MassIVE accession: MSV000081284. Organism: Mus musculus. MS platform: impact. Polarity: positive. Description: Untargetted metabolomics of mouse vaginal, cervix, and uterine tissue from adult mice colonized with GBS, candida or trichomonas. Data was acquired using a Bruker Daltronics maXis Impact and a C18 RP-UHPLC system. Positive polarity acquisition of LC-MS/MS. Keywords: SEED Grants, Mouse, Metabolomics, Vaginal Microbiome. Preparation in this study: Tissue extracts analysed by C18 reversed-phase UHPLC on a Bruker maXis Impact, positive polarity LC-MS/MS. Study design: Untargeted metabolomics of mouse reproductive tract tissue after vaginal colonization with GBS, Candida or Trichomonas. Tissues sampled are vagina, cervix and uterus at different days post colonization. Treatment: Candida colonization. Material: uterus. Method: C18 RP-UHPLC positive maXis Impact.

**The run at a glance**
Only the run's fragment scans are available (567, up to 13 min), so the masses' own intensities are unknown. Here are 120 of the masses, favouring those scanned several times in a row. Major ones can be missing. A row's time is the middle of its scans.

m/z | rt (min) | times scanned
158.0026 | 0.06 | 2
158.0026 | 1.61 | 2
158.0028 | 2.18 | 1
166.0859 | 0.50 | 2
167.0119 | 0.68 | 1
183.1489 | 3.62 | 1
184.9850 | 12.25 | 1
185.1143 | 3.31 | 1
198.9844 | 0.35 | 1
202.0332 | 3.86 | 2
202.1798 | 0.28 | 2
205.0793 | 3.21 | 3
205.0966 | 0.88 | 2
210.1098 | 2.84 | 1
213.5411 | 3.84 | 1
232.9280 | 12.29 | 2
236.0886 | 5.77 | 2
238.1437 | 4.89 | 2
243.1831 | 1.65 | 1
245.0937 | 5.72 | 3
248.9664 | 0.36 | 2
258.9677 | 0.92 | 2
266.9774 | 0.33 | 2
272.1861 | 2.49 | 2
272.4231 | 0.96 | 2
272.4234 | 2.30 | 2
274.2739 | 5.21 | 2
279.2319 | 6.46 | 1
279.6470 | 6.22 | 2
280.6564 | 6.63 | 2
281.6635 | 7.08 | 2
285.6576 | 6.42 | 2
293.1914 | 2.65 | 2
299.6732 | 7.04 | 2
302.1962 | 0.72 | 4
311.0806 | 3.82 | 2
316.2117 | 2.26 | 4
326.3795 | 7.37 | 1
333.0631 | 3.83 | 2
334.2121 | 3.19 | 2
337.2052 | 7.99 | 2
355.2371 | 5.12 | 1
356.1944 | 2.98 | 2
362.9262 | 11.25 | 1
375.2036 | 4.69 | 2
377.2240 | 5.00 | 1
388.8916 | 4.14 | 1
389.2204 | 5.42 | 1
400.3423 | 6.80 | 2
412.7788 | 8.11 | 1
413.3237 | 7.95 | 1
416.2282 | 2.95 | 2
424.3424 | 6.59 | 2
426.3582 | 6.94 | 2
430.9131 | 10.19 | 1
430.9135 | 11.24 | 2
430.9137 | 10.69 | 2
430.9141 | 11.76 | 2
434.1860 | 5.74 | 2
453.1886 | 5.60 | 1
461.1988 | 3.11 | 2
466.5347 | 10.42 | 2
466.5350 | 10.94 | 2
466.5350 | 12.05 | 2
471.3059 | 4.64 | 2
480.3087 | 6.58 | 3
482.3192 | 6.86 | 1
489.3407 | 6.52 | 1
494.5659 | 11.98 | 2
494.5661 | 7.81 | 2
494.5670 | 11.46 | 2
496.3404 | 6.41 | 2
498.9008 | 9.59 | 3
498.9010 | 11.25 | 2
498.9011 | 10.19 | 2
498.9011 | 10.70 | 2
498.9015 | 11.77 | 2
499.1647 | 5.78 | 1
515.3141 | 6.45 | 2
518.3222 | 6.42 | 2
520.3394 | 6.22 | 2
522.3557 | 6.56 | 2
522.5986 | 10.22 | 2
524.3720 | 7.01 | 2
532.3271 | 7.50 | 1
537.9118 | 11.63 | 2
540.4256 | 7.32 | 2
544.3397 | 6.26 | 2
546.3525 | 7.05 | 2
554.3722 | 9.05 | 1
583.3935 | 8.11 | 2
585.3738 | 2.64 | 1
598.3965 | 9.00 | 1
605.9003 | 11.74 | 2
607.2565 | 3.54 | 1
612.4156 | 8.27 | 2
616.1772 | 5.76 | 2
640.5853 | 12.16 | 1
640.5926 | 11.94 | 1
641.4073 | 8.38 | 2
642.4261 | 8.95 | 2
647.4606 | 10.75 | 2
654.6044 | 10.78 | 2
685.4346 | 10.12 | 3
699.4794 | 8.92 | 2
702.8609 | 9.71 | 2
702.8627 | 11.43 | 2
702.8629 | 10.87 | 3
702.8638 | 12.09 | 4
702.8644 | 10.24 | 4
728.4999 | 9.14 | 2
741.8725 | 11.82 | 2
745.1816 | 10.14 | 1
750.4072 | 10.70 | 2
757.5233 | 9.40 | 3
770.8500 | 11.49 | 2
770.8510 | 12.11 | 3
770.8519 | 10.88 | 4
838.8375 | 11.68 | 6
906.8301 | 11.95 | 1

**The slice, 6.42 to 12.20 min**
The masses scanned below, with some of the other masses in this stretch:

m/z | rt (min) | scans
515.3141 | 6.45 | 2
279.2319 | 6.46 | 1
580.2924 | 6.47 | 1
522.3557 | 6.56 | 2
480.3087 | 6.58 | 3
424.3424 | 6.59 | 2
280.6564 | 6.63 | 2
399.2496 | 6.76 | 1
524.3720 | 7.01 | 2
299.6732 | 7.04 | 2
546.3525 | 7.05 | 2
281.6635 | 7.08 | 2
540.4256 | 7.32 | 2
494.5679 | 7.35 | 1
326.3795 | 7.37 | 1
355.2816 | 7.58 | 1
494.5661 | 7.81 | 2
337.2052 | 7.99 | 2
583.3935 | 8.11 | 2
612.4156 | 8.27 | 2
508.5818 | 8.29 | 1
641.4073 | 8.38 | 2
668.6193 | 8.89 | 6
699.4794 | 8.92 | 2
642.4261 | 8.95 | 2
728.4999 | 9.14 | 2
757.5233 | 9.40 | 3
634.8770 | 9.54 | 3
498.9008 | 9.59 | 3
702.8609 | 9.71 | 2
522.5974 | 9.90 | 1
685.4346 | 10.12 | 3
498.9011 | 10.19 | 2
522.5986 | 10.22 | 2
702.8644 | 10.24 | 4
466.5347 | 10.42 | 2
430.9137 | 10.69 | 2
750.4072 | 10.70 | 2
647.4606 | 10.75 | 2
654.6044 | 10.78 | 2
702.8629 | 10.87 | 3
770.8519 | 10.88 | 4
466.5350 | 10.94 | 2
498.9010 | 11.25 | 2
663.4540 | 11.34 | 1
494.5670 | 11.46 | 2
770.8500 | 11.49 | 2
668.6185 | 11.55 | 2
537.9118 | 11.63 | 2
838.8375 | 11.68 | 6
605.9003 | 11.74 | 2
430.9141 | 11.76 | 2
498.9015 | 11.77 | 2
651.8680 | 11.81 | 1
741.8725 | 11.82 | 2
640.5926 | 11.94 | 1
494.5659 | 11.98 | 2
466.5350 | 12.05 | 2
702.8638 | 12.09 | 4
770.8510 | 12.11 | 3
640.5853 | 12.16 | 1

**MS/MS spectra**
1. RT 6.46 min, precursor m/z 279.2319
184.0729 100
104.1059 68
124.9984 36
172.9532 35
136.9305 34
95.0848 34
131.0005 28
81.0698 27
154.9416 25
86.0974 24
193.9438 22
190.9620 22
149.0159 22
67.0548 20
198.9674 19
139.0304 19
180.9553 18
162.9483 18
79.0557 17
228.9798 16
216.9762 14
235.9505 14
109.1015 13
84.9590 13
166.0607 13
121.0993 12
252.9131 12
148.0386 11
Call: Formula: undetermined. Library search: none.

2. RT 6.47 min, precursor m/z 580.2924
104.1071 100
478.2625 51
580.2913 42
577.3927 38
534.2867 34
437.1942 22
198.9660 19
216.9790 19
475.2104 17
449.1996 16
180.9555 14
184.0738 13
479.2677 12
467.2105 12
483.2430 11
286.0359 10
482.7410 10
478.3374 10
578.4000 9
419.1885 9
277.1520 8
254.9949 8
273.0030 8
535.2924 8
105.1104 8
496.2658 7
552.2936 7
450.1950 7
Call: Neutral losses: CH2O2 to 534.2867. Formula: undetermined. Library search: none.

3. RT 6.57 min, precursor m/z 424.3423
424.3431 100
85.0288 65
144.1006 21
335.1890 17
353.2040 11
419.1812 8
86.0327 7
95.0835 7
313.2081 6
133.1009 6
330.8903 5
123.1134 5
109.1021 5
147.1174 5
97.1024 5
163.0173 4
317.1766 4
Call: The ion is C25H46NO4+. A better scan would help confirm this.
Fragment ions: 424.3431: C25H46NO4+ precursor; 147.1174: C11H15+; 144.1006: C7H14NO2+; 133.1009: C10H13+; 85.0288: C4H5O2+

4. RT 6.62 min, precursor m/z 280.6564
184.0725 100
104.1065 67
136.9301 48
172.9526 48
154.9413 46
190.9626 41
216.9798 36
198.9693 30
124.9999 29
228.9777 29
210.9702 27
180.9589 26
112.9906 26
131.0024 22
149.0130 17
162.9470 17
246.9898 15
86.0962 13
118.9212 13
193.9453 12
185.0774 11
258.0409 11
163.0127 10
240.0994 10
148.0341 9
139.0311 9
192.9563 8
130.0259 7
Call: Likely inorganic or metal-containing ion. A better scan would help confirm this.

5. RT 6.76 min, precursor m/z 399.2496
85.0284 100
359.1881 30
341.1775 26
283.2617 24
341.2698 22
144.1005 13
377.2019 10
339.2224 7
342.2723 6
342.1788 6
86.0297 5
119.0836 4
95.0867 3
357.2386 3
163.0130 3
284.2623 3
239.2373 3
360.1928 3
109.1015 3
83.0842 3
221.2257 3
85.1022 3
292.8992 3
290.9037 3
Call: The ion is C18H40O7P+. Another ion of the same compound would help confirm this. Some main peaks are unassigned, so the spectrum may be mixed.

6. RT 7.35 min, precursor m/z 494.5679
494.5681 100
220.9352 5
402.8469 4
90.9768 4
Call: Best ion formula, uncertain: C34H72N+. A better scan would help confirm this.

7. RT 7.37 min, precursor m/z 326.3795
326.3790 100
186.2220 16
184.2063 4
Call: Tentatively Didecyl-dimethylammonium, CCCCCCCCCC[N+](C)(C)CCCCCCCCCC or a related isomer (C22H48N, [M]+). Likely class: Organonitrogen compounds. A better scan would help confirm this.
Fragment ions: 326.3790: C22H48N+ precursor; 186.2220: C12H28N+; 184.2063: C12H26N+

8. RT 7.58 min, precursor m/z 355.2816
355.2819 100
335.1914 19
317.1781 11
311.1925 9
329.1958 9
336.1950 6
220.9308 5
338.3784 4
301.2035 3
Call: Best ion formula, uncertain: C21H39O4+. A better scan would help confirm this.

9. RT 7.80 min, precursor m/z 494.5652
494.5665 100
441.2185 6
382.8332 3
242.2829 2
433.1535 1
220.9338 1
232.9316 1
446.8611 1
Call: Best ion formula, uncertain: C34H72N+.

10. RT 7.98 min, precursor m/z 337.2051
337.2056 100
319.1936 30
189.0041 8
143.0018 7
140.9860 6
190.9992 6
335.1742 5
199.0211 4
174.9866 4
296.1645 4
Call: Best ion formula, uncertain: C19H30ClN2O+. A better scan would help confirm this.

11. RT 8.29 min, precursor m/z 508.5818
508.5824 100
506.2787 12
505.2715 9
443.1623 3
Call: Best ion formula, uncertain: C35H74N+.

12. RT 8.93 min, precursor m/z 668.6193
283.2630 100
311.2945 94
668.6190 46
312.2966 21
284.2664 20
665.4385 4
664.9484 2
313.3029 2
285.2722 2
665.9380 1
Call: Best ion formula, uncertain: C41H82NO5+.
Fragment ions: 668.6190: C41H82NO5+ precursor; 311.2945: C20H39O2+; 283.2630: C18H35O2+

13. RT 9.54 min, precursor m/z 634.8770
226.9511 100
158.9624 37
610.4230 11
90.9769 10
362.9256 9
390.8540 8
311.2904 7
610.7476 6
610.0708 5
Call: Likely salt cluster ion.

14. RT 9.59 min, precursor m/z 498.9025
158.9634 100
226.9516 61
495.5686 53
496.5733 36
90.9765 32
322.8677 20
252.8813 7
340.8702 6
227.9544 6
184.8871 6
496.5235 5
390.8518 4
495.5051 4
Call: Likely salt cluster ion.

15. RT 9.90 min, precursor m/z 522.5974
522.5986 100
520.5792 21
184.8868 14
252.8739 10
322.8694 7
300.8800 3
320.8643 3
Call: Likely inorganic or metal-containing ion.

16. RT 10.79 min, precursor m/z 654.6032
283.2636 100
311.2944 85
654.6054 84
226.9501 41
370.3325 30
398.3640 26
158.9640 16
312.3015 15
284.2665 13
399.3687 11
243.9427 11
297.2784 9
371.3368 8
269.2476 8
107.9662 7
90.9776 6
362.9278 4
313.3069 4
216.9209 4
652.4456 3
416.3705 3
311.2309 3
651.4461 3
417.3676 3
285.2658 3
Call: Likely formula C40H79NO5 ([M+H]+, ion C40H80NO5+).
Fragment ions: 654.6054: C40H80NO5+ precursor; 398.3640: C24H48NO3+; 370.3325: C22H44NO3+; 311.2944: C20H39O2+; 297.2784: C19H37O2+; 283.2636: C18H35O2+; 269.2476: C17H33O2+
Possible structures for C40H79NO5 [M+H]+ (probability): CCCCCCCCCCCCCCCCCC(=O)OCCN(CCO)CCOC(=O)CCCCCCCCCCCCCCC (in silico) (0.22); something else (0.78)

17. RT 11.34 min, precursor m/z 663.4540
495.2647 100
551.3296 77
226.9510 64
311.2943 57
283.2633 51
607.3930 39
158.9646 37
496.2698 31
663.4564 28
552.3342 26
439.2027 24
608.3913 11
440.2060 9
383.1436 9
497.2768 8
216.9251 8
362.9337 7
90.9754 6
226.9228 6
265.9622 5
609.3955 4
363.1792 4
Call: [M+H]+ of C42H63O4P; best candidate, uncertain: Tris(2,4-di-tert-butylphenyl)phosphate, CC(C)(C)c1ccc(OP(=O)(Oc2ccc(C(C)(C)C)cc2C(C)(C)C)Oc2ccc(C(C)(C)C)cc2C(C)(C)C)c(C(C)(C)C)c1.
Fragment ions: 663.4564: C42H64O4P+ precursor; 607.3930: C38H56O4P+ (C4H8 lost); 551.3296: C34H48O4P+; 495.2647: C30H40O4P+; 439.2027: C26H32O4P+
Possible structures for C42H63O4P [M+H]+ (probability): Tris(2,4-di-tert-butylphenyl)phosphate, CC(C)(C)c1ccc(OP(=O)(Oc2ccc(C(C)(C)C)cc2C(C)(C)C)Oc2ccc(C(C)(C)C)cc2C(C)(C)C)c(C(C)(C)C)c1 (0.61); tris(3,5-ditert-butylphenyl) phosphate, CC(C)(C)c1cc(OP(=O)(Oc2cc(C(C)(C)C)cc(C(C)(C)C)c2)Oc2cc(C(C)(C)C)cc(C(C)(C)C)c2)cc(C(C)(C)C)c1 (0.04); something else (0.35)

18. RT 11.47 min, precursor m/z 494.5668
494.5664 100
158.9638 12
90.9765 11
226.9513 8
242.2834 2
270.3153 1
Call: Likely inorganic or metal-containing ion. A better scan would help confirm this.

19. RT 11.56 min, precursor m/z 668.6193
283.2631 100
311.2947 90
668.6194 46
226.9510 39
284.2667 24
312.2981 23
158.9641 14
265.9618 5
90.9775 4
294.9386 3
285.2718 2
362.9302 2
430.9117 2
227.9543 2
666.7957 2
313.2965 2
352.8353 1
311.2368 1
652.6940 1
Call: Best ion formula, uncertain: C41H82NO5+.
Fragment ions: 668.6194: C41H82NO5+ precursor; 311.2947: C20H39O2+; 283.2631: C18H35O2+

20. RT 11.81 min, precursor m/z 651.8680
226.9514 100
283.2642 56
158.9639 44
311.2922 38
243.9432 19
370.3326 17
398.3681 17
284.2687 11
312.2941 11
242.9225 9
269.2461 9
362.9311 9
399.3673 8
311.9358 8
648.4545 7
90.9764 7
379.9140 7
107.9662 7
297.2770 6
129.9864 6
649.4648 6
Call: Likely inorganic or metal-containing ion. A better scan would help confirm this.

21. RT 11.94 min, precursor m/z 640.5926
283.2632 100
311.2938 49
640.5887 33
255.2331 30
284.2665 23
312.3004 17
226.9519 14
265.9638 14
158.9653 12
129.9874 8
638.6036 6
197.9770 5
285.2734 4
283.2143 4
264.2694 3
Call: Best ion formula, uncertain: C39H78NO5+.
Fragment ions: 640.5887: C39H78NO5+ precursor; 311.2938: C20H39O2+; 283.2632: C18H35O2+

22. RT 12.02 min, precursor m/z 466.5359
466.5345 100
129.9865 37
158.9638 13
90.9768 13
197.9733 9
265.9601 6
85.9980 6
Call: Likely inorganic or metal-containing ion.

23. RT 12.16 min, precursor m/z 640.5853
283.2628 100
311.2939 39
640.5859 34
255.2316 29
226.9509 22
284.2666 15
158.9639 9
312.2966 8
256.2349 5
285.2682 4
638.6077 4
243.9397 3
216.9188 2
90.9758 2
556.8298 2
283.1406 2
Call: Best ion formula, uncertain: C39H78NO5+.
Fragment ions: 640.5859: C39H78NO5+ precursor; 311.2939: C20H39O2+; 283.2628: C18H35O2+; 255.2316: C16H31O2+

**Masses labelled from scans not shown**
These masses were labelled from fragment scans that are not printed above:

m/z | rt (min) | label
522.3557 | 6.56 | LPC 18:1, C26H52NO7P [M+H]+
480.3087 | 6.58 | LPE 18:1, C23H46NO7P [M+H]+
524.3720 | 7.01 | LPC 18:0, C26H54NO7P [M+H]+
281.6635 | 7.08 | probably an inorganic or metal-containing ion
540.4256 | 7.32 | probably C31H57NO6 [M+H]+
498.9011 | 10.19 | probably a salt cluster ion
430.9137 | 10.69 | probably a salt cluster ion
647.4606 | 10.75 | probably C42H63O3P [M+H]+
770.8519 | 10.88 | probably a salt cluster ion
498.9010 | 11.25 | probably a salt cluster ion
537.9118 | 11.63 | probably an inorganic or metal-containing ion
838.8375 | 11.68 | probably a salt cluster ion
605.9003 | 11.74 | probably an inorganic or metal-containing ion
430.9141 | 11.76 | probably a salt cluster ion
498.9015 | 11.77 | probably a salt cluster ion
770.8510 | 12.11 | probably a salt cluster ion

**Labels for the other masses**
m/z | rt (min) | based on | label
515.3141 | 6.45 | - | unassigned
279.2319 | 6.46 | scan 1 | unassigned
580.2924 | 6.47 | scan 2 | unassigned
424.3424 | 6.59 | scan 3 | probably C25H46NO4+
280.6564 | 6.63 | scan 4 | probably an inorganic or metal-containing ion
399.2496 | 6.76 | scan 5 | probably C18H40O7P+ (the spectrum may be mixed)
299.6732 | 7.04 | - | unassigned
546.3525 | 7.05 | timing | probably [M+Na]+ of the molecule that gives 524.3720 (LPC 18:0)
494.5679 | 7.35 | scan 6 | tentatively C34H72N+
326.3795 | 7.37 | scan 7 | tentatively Didecyl-dimethylammonium or an isomer, C22H48N [M]+, usually a lab contaminant
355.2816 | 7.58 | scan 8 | tentatively C21H39O4+
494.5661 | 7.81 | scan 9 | tentatively C34H72N+
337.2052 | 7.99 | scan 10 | tentatively C19H30ClN2O+
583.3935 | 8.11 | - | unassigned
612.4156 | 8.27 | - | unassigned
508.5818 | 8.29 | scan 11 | tentatively C35H74N+
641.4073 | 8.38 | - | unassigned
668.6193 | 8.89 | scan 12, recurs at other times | tentatively C41H82NO5+ (perhaps background, or a peak's tail)
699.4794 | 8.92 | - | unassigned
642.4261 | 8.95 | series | likely an ethoxylated polymer, in a series with steps of C2H4O
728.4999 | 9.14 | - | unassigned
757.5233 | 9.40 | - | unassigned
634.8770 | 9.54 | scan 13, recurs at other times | probably a salt cluster ion (perhaps background, or a peak's tail)
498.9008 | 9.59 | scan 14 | probably a salt cluster ion
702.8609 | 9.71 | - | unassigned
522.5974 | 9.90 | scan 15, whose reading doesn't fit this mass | unassigned
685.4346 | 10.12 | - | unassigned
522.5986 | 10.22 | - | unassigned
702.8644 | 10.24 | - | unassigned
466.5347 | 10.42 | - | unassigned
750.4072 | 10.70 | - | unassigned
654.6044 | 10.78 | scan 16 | probably C40H79NO5 [M+H]+
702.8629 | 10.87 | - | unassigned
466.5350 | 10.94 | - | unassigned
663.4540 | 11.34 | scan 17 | tentatively Tris(2,4-di-tert-butylphenyl)phosphate, C42H63O4P [M+H]+, usually a lab contaminant
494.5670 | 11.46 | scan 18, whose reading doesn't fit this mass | unassigned
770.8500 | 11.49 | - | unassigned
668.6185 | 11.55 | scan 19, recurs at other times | tentatively C41H82NO5+ (perhaps background, or a peak's tail)
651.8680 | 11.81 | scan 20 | probably an inorganic or metal-containing ion
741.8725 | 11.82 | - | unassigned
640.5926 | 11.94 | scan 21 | tentatively C39H78NO5+
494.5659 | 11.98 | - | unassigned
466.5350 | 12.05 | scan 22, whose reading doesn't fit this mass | unassigned
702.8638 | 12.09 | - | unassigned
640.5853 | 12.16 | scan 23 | tentatively C39H78NO5+

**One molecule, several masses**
- At 7.01 min, 2 masses probably come from one molecule, LPC 18:0 (C26H54NO7P): 524.3720 [M+H]+ and 546.3525 [M+Na]+.